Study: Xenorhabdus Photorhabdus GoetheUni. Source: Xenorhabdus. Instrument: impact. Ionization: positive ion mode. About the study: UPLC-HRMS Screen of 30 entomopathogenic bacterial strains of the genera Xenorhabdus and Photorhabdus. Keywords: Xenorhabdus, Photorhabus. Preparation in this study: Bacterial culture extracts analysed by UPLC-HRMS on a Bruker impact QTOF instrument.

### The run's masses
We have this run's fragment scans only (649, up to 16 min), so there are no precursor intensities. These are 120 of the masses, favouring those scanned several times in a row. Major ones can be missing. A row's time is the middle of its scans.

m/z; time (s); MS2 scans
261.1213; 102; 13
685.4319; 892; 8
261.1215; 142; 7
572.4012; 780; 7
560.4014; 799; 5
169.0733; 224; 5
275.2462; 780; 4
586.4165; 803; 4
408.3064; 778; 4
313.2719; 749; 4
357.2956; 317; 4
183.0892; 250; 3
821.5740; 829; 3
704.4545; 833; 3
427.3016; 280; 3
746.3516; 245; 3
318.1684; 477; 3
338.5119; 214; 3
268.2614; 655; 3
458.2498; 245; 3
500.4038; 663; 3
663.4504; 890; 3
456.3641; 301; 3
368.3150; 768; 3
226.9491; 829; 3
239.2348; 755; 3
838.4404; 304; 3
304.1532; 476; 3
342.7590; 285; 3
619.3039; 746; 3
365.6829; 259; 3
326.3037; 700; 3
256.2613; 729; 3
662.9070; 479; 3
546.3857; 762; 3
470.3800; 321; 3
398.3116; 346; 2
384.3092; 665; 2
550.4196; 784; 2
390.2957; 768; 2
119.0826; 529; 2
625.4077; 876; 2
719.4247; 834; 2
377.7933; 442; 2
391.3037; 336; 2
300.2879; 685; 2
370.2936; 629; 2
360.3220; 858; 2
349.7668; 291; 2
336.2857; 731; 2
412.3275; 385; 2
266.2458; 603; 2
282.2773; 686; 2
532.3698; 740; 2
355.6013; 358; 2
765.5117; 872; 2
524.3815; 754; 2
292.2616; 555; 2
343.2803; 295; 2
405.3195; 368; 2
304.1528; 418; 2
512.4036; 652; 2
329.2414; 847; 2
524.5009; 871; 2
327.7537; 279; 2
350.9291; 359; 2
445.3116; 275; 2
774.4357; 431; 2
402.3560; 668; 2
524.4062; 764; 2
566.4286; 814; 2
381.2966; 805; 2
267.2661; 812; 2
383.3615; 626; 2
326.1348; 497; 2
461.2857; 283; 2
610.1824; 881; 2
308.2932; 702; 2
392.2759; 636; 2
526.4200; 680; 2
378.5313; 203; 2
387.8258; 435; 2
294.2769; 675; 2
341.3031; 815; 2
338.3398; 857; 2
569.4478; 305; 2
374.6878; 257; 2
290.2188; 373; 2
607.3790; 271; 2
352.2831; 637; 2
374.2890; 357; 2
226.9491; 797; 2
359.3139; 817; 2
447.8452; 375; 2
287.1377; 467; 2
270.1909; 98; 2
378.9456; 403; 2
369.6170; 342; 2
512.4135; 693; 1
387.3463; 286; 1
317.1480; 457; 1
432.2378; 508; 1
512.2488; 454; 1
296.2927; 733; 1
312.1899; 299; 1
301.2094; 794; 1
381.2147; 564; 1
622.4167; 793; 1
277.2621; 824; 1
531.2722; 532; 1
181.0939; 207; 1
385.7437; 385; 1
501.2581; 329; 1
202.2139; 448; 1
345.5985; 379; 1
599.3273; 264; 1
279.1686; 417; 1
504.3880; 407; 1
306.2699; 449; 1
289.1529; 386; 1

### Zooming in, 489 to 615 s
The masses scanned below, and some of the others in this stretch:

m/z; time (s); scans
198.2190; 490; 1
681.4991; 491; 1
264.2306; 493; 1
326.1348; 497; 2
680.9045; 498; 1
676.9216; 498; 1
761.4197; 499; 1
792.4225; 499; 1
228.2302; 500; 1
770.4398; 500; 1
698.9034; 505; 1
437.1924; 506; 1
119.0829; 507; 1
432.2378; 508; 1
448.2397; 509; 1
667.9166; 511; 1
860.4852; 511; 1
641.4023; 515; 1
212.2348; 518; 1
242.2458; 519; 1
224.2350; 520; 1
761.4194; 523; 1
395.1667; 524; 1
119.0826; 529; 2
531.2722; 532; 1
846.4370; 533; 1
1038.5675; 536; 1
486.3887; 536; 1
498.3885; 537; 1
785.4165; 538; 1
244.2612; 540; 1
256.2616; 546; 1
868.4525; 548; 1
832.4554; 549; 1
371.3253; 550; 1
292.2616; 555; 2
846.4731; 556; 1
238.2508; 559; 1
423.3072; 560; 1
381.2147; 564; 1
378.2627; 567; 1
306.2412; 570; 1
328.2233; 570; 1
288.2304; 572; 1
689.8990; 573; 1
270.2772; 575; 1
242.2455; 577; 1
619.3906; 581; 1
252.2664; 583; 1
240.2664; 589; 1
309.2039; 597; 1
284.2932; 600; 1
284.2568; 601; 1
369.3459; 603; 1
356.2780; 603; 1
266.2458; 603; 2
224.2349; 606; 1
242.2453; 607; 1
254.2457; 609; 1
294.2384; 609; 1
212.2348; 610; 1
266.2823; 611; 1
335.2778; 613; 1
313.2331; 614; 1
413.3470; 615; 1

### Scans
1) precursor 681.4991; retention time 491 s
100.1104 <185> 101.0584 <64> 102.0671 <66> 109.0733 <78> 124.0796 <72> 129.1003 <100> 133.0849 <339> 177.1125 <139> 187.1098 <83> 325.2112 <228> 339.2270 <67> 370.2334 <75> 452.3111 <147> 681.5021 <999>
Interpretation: Small ions: 100.1104 C6H14N+. No formula scored well. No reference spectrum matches.

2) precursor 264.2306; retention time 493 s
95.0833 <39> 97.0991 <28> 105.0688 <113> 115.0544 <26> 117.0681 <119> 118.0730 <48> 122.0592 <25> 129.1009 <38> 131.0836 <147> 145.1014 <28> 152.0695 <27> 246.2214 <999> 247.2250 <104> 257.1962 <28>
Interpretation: Ion C17H30NO+, likely [M+H]+ of C17H29NO; structure open. Confidence 0.97.
Peak assignments:
- 105.0688 C8H9+ (loss of C9H21NO)
- 117.0681 C9H9+
- 131.0836 C10H11+
- 246.2214 C17H28N+ (loss of H2O)

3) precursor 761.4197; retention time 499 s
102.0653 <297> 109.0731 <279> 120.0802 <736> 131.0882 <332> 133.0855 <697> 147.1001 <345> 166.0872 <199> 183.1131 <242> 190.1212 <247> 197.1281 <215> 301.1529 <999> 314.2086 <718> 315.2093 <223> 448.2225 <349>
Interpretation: [M+H]+ of C41H56N6O8; a weak lead is xentrivalpeptide Q, CC(C)C(NC(=O)Cc1ccccc1)C(=O)NC1C(=O)NC(Cc2ccccc2)C(=O)N2CCCC2C(=O)NC(C(C)C)C(=O)NC(C(C)C)C(=O)OC1C or something close to it. Confidence 0.58.
Peak assignments:
- 102.0653 C3H8N3O+
- 109.0731 C6H9N2+
- 120.0802 C8H10N+
- 147.1001 C7H15O3+
- 190.1212 C12H16NO+
- 197.1281 C10H17N2O2+
- 314.2086 C20H28NO2+
Structure candidates for C41H56N6O8 [M+H]+, most likely first:
- 0.43 xentrivalpeptide Q, CC(C)C(NC(=O)Cc1ccccc1)C(=O)NC1C(=O)NC(Cc2ccccc2)C(=O)N2CCCC2C(=O)NC(C(C)C)C(=O)NC(C(C)C)C(=O)OC1C
- 0.57 none of these

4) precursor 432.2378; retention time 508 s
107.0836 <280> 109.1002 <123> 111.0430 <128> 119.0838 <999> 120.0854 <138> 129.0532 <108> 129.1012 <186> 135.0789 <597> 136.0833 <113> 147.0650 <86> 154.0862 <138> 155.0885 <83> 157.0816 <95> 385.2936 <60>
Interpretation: Tentative composition C24H34NO6+. Confidence 0.59.
Peak assignments:
- 107.0836 C8H11+
- 109.1002 C8H13+
- 111.0430 C6H7O2+
- 119.0838 C9H11+
- 129.0532 C6H9O3+
- 135.0789 C9H11O+
- 147.0650 C6H11O4+
- 154.0862 C8H12NO2+

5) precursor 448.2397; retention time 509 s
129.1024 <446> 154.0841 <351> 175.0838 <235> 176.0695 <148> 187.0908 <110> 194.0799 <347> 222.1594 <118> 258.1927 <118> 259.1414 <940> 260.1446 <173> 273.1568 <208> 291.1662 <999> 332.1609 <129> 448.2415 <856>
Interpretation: No formula scored well. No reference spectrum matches.

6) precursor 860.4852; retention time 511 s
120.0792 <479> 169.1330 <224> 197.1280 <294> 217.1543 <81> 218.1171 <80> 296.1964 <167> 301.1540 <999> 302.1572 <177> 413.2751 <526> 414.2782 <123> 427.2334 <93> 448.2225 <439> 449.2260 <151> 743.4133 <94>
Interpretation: [M+H]+ of C46H65N7O9; a weak lead is xentrivalpeptide A, CC(C)C(NC(=O)Cc1ccccc1)C(=O)NC1C(=O)NC(Cc2ccccc2)C(=O)N2CCCC2C(=O)NC(C(C)C)C(=O)NC(C(C)C)C(=O)NC(C(C)C)C(=O)OC1C or something close to it. Confidence 0.59.
Peak assignments:
- 120.0792 C8H10N+
- 169.1330 C9H17N2O+
- 197.1280 C10H17N2O2+
- 218.1171 C13H16NO2+
Structure candidates for C46H65N7O9 [M+H]+, most likely first:
- 0.14 xentrivalpeptide A, CC(C)C(NC(=O)Cc1ccccc1)C(=O)NC1C(=O)NC(Cc2ccccc2)C(=O)N2CCCC2C(=O)NC(C(C)C)C(=O)NC(C(C)C)C(=O)NC(C(C)C)C(=O)OC1C
- 0.86 none of these

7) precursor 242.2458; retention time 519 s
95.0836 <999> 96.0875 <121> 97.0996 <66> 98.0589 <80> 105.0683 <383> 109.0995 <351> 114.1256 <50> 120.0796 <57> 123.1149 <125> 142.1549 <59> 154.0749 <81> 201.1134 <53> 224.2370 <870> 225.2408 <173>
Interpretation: Ion C15H32NO+, likely [M+H]+ of C15H31NO; structure open. This scan alone may not settle the call. Confidence 0.78.
Peak assignments:
- 95.0836 C7H11+
- 97.0996 C7H13+ (loss of C8H19NO)
- 109.0995 C8H13+
- 114.1256 C7H16N+ (loss of C8H16O)
- 123.1149 C9H15+
- 224.2370 C15H30N+ (loss of H2O)

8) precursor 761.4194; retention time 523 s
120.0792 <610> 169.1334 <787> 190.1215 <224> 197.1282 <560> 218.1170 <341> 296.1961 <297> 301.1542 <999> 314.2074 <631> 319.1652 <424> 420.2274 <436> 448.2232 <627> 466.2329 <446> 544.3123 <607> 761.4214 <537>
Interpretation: Ion C41H57N6O8+, likely [M+H]+ of C41H56N6O8; structure open. Confidence 1.00. Class: Peptidomimetics.
Peak assignments:
- 120.0792 C8H10N+
- 169.1334 C9H17N2O+
- 190.1215 C12H16NO+
- 197.1282 C10H17N2O2+
- 218.1170 C13H16NO2+
- 761.4214 C41H57N6O8+ precursor
Structure candidates for C41H56N6O8 [M+H]+, most likely first:
- 0.13 xentrivalpeptide Q, CC(C)C(NC(=O)Cc1ccccc1)C(=O)NC1C(=O)NC(Cc2ccccc2)C(=O)N2CCCC2C(=O)NC(C(C)C)C(=O)NC(C(C)C)C(=O)OC1C
- 0.87 none of these

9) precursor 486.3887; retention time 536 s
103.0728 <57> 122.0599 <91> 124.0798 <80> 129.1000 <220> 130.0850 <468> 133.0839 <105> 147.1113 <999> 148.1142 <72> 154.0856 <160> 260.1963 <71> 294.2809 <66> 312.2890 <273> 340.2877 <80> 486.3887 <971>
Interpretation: Ion C26H52N3O5+, likely [M+H]+ of C26H51N3O5; structure open. Confidence 0.94. Class: Polypeptides.
Peak assignments:
- 122.0599 C7H8NO+
- 129.1000 C6H13N2O+
- 130.0850 C6H12NO2+
- 147.1113 C6H15N2O2+
- 154.0856 C8H12NO2+
- 312.2890 C19H38NO2+ (loss of C7H14N2O3)
- 486.3887 C26H52N3O5+ precursor
Structure candidates for C26H51N3O5 [M+H]+, most likely first:
- 0.09 CCCCCCCCCCCC(O)CC(=O)NC(C(=O)NC(CCCCN)C(=O)O)C(C)CC (in silico)
- 0.04 CCCCCCCCCCCC(O)CC(=O)NC(CC(C)C)C(=O)NC(CCCCN)C(=O)O (in silico)
- 0.87 none of these

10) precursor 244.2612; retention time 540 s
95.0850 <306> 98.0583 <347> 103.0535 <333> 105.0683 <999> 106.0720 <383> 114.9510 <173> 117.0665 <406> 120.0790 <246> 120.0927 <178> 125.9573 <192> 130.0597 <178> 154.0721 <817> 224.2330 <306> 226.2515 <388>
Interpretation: Tentative composition C15H34NO+. This scan alone may not settle the call. Some main peaks are unassigned, so the spectrum may be mixed.

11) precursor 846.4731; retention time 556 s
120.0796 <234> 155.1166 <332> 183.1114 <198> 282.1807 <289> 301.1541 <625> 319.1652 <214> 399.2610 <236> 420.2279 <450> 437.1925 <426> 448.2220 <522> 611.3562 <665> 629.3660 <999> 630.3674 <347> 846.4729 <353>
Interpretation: Level 3: related to the [M+H]+ ion of xentrivalpeptide A, CC(C)C(NC(=O)Cc1ccccc1)C(=O)NC1C(=O)NC(Cc2ccccc2)C(=O)N2CCCC2C(=O)NC(C(C)C)C(=O)NC(C(C)C)C(=O)NC(C(C)C)C(=O)OC1C, with -CH2 (-14.0157 Da). (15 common, 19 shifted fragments) Ion C45H64N7O9+, neutral C45H63N7O9. Likely change: one CH2 fewer (demethylated form or lower homolog). Treat the relationship as a lead only.
Peak assignments:
- 120.0796 C8H10N+
- 155.1166 C8H15N2O+
- 183.1114 C9H15N2O2+
- 846.4729 C45H64N7O9+ precursor

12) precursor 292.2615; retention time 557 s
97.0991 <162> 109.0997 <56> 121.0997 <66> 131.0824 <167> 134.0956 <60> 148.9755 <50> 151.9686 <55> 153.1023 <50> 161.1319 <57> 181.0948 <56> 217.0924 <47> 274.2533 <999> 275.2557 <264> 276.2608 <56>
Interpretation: Ion C19H34NO+, likely [M+H]+ of C19H33NO; structure open. Confidence 0.81.
Peak assignments:
- 97.0991 C7H13+ (loss of C12H21NO)
- 109.0997 C8H13+ (loss of C11H21NO)
- 121.0997 C9H13+ (loss of C10H21NO)
- 131.0824 C10H11+
- 134.0956 C9H12N+ (loss of C10H22O)
- 161.1319 C12H17+ (loss of C7H17NO)
- 274.2533 C19H32N+ (loss of H2O)

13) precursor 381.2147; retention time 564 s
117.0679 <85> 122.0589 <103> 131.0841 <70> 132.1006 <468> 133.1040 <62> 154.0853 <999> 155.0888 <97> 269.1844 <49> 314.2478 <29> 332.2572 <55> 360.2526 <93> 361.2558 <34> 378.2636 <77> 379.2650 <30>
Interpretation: Formula candidates: C23H29N2O3+ 0.19. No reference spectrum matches.

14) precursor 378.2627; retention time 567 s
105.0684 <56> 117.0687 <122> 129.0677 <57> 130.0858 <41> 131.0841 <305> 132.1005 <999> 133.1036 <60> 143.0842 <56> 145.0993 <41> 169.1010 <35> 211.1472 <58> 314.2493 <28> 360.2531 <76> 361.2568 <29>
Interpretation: Ion C22H36NO4+, likely [M+H]+ of C22H35NO4; structure open. Confidence 0.99. Class: Carboxylic acids and derivatives.
Peak assignments:
- 105.0684 C8H9+
- 117.0687 C9H9+
- 129.0677 C10H9+
- 130.0858 C6H12NO2+
- 131.0841 C10H11+
- 132.1005 C6H14NO2+
- 143.0842 C11H11+
- 145.0993 C11H13+
- 360.2531 C22H34NO3+ (loss of H2O)

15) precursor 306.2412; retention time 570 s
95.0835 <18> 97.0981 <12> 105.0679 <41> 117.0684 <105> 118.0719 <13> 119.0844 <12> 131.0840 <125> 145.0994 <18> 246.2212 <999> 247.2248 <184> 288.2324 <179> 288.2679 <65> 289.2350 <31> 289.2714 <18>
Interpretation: The ion is C19H32NO2+. Confidence 0.98.
Peak assignments:
- 105.0679 C8H9+
- 117.0684 C9H9+ (loss of C10H23NO2)
- 131.0840 C10H11+ (loss of C9H21NO2)
- 246.2212 C17H28N+ (loss of C2H4O2)
- 288.2324 C19H30NO+ (loss of H2O)

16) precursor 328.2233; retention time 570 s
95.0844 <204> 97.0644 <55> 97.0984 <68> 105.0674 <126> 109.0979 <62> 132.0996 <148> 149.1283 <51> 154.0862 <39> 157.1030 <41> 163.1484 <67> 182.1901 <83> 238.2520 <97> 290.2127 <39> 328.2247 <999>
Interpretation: Ion C19H31NNaO2+, likely [M+Na]+ of C19H31NO2; structure open. This ion alone may not settle the call. Confidence 0.89.
Peak assignments:
- 95.0844 C7H11+
- 97.0644 C6H9O+
- 97.0984 C7H13+
- 132.0996 C6H14NO2+ (loss of C13H17Na)
- 154.0862 C8H12NO2+ (loss of C11H19Na)
- 163.1484 C12H19+ (loss of C7H12NNaO2)
- 182.1901 C12H24N+ (loss of C7H7NaO2)
- 328.2247 C19H31NNaO2+ precursor

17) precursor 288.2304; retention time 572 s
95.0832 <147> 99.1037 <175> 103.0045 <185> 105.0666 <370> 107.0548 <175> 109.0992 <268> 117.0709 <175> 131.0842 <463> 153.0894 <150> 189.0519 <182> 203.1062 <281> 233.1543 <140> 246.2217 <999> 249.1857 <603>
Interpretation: Tentative composition C19H30NO+. Some main peaks are unassigned, so the spectrum may be mixed.

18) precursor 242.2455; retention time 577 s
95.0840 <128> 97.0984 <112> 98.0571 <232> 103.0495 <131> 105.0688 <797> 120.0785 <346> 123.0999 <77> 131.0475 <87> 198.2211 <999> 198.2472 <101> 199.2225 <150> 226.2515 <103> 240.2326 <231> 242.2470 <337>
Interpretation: Formula candidates: C15H32NO+ 0.47. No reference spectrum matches.

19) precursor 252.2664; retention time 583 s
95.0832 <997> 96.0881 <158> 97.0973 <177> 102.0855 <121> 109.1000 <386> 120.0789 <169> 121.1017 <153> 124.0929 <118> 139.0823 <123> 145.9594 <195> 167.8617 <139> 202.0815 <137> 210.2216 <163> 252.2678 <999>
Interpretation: Tentative composition C17H34N+.

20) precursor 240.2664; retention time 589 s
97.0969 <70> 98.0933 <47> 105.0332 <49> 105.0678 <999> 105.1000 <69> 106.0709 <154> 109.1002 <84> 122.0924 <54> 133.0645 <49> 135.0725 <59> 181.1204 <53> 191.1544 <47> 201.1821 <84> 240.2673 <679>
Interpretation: Tentative composition C16H34N+. This scan alone may not settle the call. Some main peaks are unassigned, so the spectrum may be mixed.

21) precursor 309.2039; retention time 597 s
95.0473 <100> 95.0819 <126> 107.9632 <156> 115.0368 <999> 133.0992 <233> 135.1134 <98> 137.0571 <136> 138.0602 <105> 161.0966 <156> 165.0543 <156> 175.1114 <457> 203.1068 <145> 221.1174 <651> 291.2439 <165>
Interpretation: Tentative composition C18H29O4+. Confidence 0.73.
Peak assignments:
- 95.0473 C6H7O+
- 115.0368 C5H7O3+ (loss of C13H22O)
- 133.0992 C10H13+ (loss of C8H16O4)
- 137.0571 C8H9O2+ (loss of C10H20O2)
- 165.0543 C9H9O3+ (loss of C9H20O)
- 175.1114 C12H15O+ (loss of C6H14O3)
- 221.1174 C13H17O3+ (loss of C5H12O)

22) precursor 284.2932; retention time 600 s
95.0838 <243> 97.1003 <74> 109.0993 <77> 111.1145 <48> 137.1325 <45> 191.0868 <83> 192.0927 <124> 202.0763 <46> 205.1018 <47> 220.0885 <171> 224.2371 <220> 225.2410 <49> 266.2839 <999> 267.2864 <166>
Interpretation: Ion C18H38NO+, likely [M+H]+ of C18H37NO; structure open. Confidence 0.73.
Peak assignments:
- 95.0838 C7H11+
- 97.1003 C7H13+ (loss of C11H25NO)
- 109.0993 C8H13+
- 111.1145 C8H15+ (loss of C10H23NO)
- 137.1325 C10H17+
- 224.2371 C15H30N+ (loss of C3H8O)
- 266.2839 C18H36N+ (loss of H2O)

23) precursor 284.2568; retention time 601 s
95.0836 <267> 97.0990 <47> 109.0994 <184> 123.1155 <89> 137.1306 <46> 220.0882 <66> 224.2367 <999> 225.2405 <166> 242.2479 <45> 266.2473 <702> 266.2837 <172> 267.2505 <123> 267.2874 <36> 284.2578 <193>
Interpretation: Tentative composition C17H34NO2+. This scan alone may not settle the call. Confidence 0.85.
Peak assignments:
- 95.0836 C7H11+ (loss of C10H23NO2)
- 97.0990 C7H13+ (loss of C10H21NO2)
- 109.0994 C8H13+ (loss of C9H21NO2)
- 123.1155 C9H15+ (loss of C8H19NO2)
- 137.1306 C10H17+ (loss of C7H17NO2)
- 224.2367 C15H30N+ (loss of C2H4O2)
- 242.2479 C15H32NO+ (loss of C2H2O)
- 266.2473 C17H32NO+ (loss of H2O)
- 284.2578 C17H34NO2+ precursor

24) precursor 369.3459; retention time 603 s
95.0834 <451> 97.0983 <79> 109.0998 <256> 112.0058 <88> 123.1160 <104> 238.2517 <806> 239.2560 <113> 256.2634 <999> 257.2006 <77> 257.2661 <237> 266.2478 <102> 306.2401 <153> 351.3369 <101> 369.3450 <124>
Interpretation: Tentative composition C22H45N2O2+. Confidence 0.51.
Peak assignments:
- 95.0834 C7H11+
- 109.0998 C8H13+
- 123.1160 C9H15+
- 238.2517 C16H32N+ (loss of C6H13NO2)
- 256.2634 C16H34NO+ (loss of C6H11NO)
- 266.2478 C17H32NO+ (loss of C5H13NO)
- 351.3369 C22H43N2O+ (loss of H2O)
- 369.3450 C22H45N2O2+ precursor

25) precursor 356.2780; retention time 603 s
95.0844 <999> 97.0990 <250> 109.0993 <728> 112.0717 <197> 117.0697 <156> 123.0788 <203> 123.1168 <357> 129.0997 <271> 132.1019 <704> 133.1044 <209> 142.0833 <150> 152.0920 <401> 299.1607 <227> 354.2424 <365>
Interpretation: Tentative composition C20H38NO4+. Confidence 0.83.
Peak assignments:
- 95.0844 C7H11+
- 97.0990 C7H13+
- 109.0993 C8H13+
- 117.0697 C9H9+
- 123.0788 C8H11O+
- 123.1168 C9H15+
- 152.0920 C5H14NO4+

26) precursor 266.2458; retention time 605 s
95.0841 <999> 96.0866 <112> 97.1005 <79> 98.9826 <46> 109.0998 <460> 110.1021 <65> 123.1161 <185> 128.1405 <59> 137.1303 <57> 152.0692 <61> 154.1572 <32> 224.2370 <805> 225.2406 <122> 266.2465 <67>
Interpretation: The ion is C17H32NO+. Confidence 0.99.
Peak assignments:
- 95.0841 C7H11+ (loss of C10H21NO)
- 97.1005 C7H13+ (loss of C10H19NO)
- 109.0998 C8H13+ (loss of C9H19NO)
- 123.1161 C9H15+ (loss of C8H17NO)
- 128.1405 C8H18N+ (loss of C9H14O)
- 137.1303 C10H17+ (loss of C7H15NO)
- 224.2370 C15H30N+ (loss of C2H2O)
- 266.2465 C17H32NO+ precursor

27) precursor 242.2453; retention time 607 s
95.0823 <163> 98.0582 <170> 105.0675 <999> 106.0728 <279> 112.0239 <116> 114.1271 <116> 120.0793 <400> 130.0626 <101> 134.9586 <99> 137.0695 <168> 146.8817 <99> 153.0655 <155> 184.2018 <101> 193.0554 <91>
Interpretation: Small ions: 114.1271 C7H16N+. Formula candidates: C15H32NO+ 0.18. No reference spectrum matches.

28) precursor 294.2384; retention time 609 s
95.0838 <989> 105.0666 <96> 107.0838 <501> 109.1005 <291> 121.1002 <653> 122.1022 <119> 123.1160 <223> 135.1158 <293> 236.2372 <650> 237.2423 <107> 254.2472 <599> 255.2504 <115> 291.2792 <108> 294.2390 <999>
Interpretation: Ion C18H32NO2+, likely [M+H]+ of C18H31NO2; structure open. Confidence 0.70.
Peak assignments:
- 95.0838 C7H11+ (loss of C11H21NO2)
- 107.0838 C8H11+ (loss of C10H21NO2)
- 109.1005 C8H13+ (loss of C10H19NO2)
- 121.1002 C9H13+ (loss of C9H19NO2)
- 123.1160 C9H15+ (loss of C9H17NO2)
- 135.1158 C10H15+ (loss of C8H17NO2)
- 236.2372 C16H30N+ (loss of C2H2O2)
- 294.2390 C18H32NO2+ precursor

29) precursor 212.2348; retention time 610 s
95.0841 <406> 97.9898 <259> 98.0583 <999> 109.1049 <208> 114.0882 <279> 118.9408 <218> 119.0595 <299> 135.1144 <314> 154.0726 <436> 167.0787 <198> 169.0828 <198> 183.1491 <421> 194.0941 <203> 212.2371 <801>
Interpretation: Tentative composition C14H30N+. May be an in-source fragment. Some main peaks are unassigned, so the spectrum may be mixed.

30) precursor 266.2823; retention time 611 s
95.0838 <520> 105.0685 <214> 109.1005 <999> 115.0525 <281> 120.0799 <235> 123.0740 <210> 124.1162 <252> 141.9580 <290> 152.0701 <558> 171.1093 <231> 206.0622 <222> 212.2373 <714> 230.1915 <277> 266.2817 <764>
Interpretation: Tentative composition C18H36N+. Some main peaks are unassigned, so the spectrum may be mixed.

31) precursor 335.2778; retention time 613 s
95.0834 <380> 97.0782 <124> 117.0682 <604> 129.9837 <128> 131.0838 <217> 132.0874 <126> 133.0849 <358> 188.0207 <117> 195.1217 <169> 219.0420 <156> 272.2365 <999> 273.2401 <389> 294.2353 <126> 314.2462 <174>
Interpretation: Formula candidates: C19H35N4O+ 0.09. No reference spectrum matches.

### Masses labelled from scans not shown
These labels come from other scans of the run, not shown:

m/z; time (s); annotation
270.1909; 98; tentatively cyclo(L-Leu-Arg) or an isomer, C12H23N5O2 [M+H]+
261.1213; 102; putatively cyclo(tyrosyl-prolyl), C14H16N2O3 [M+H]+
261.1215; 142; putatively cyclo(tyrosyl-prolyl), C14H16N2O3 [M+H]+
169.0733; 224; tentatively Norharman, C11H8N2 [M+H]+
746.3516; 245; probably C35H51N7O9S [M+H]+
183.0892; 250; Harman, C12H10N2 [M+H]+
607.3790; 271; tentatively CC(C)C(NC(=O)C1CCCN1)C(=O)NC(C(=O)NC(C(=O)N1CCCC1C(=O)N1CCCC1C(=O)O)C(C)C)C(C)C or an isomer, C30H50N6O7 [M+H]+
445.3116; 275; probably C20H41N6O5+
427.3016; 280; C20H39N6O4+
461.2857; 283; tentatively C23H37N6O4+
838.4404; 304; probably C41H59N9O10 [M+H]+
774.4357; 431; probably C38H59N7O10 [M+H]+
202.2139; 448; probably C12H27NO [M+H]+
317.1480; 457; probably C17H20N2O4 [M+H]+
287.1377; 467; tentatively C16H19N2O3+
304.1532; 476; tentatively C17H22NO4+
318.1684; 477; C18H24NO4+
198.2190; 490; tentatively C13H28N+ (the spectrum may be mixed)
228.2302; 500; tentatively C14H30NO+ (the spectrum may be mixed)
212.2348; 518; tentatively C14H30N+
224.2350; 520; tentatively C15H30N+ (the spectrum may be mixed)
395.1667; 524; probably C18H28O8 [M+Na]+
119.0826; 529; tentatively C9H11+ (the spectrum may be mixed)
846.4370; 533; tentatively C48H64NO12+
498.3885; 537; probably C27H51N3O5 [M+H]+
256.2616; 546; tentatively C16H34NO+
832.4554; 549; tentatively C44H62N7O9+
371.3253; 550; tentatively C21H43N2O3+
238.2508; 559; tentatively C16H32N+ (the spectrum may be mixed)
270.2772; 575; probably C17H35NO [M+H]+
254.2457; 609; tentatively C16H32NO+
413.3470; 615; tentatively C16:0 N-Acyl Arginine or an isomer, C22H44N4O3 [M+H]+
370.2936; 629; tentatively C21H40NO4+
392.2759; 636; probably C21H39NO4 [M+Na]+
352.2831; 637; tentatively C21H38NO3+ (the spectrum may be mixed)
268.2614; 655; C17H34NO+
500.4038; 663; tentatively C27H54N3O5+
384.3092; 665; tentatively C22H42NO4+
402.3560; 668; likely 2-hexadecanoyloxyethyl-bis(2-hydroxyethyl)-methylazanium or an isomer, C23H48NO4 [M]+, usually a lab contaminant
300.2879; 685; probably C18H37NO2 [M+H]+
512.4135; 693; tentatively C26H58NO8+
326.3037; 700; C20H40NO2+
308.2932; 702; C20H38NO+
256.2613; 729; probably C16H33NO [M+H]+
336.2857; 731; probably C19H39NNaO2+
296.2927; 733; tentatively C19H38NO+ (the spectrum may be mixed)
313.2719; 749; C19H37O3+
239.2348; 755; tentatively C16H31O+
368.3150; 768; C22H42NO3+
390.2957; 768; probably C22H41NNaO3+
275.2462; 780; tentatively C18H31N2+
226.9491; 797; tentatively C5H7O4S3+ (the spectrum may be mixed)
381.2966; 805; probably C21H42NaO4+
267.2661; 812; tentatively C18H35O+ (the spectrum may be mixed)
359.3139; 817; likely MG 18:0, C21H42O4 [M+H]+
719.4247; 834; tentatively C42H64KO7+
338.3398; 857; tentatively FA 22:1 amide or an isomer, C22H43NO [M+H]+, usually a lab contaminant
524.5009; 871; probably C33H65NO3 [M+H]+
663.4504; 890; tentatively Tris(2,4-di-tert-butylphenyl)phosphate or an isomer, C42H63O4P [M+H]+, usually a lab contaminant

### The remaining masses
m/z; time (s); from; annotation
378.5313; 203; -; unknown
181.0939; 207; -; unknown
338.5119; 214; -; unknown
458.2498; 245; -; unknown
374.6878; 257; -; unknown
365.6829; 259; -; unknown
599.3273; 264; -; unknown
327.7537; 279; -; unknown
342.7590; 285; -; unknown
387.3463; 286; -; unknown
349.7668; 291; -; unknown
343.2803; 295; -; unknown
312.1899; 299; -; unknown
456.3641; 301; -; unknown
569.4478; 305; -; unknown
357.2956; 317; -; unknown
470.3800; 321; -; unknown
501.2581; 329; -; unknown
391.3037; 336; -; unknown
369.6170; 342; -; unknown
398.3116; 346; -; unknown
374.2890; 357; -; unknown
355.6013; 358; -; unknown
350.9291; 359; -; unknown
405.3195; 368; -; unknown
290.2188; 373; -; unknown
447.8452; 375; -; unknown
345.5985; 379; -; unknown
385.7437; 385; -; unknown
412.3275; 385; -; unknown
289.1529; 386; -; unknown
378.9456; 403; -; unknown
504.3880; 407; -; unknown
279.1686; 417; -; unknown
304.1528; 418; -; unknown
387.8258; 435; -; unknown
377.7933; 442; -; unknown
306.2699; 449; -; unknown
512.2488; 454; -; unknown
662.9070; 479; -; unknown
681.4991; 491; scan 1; unknown
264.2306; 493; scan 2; probably C17H29NO [M+H]+
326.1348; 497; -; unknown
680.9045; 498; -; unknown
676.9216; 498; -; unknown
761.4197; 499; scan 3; tentatively xentrivalpeptide Q or an isomer, C41H56N6O8 [M+H]+
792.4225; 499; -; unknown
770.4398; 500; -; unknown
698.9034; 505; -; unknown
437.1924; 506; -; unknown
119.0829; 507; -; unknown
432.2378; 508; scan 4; tentatively C24H34NO6+
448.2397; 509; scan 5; unknown
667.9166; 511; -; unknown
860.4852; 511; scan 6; tentatively xentrivalpeptide A or an isomer, C46H65N7O9 [M+H]+
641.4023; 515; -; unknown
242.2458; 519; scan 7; probably C15H31NO [M+H]+
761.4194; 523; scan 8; probably C41H56N6O8 [M+H]+
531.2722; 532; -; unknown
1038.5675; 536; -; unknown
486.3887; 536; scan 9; probably C26H51N3O5 [M+H]+
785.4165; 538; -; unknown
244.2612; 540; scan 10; tentatively C15H34NO+ (the spectrum may be mixed)
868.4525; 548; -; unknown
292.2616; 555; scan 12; probably C19H33NO [M+H]+
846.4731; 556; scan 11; probably C45H63N7O9 [M+H]+
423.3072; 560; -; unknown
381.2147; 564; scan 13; unknown
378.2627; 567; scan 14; probably C22H35NO4 [M+H]+
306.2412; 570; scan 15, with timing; probably [M+H]+ of the molecule that gives 328.2233 (C19H31NO2)
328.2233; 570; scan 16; probably C19H31NO2 [M+Na]+
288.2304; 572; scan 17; tentatively C19H30NO+ (the spectrum may be mixed)
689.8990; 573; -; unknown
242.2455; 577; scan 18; unknown
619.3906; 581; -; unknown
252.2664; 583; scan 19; tentatively C17H34N+
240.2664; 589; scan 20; tentatively C16H34N+ (the spectrum may be mixed)
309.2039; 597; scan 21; tentatively C18H29O4+
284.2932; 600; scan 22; probably C18H37NO [M+H]+
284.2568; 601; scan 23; tentatively C17H34NO2+
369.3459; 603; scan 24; tentatively C22H45N2O2+
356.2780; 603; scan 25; tentatively C20H38NO4+
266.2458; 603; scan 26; C17H32NO+
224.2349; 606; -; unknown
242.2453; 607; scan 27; unknown
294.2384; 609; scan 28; probably C18H31NO2 [M+H]+
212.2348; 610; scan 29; tentatively C14H30N+ (the spectrum may be mixed)
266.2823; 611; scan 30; tentatively C18H36N+ (the spectrum may be mixed)
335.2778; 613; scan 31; unknown
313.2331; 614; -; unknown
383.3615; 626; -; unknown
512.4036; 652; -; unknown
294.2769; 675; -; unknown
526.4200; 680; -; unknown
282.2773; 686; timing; probably [M+H-H2O]+ of the molecule that gives 300.2879 (C18H37NO2)
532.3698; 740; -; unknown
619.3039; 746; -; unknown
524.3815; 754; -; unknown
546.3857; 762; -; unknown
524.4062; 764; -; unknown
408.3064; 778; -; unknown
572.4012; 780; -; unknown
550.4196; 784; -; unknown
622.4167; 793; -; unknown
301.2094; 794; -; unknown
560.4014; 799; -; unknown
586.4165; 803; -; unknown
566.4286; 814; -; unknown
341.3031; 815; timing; probably [M+H-H2O]+ of the molecule that gives 359.3139 (likely MG 18:0)
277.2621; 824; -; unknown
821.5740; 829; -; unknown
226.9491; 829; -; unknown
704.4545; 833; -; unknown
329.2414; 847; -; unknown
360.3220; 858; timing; probably [M+Na]+ of the molecule that gives 338.3398 (tentatively FA 22:1 amide or an isomer), usually a lab contaminant
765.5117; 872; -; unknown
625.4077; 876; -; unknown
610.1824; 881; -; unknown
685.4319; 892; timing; probably [M+Na]+ of the molecule that gives 663.4504 (tentatively Tris(2,4-di-tert-butylphenyl)phosphate or an isomer), usually a lab contaminant

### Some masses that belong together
- At 570 s, 2 masses probably come from one molecule, C19H31NO2: 328.2233 [M+Na]+ and 306.2412 [M+H]+.
- At 685 s, 2 masses probably come from one molecule, C18H37NO2: 300.2879 [M+H]+ and 282.2773 [M+H-H2O]+.
- At 817 s, 2 masses probably come from one molecule, likely MG 18:0 (C21H42O4): 359.3139 [M+H]+ and 341.3031 [M+H-H2O]+.
- At 857 s, 2 masses probably come from one molecule, tentatively FA 22:1 amide or an isomer (C22H43NO), usually a lab contaminant: 338.3398 [M+H]+ and 360.3220 [M+Na]+.
- At 890 s, 2 masses probably come from one molecule, tentatively Tris(2,4-di-tert-butylphenyl)phosphate or an isomer (C42H63O4P), usually a lab contaminant: 663.4504 [M+H]+ and 685.4319 [M+Na]+.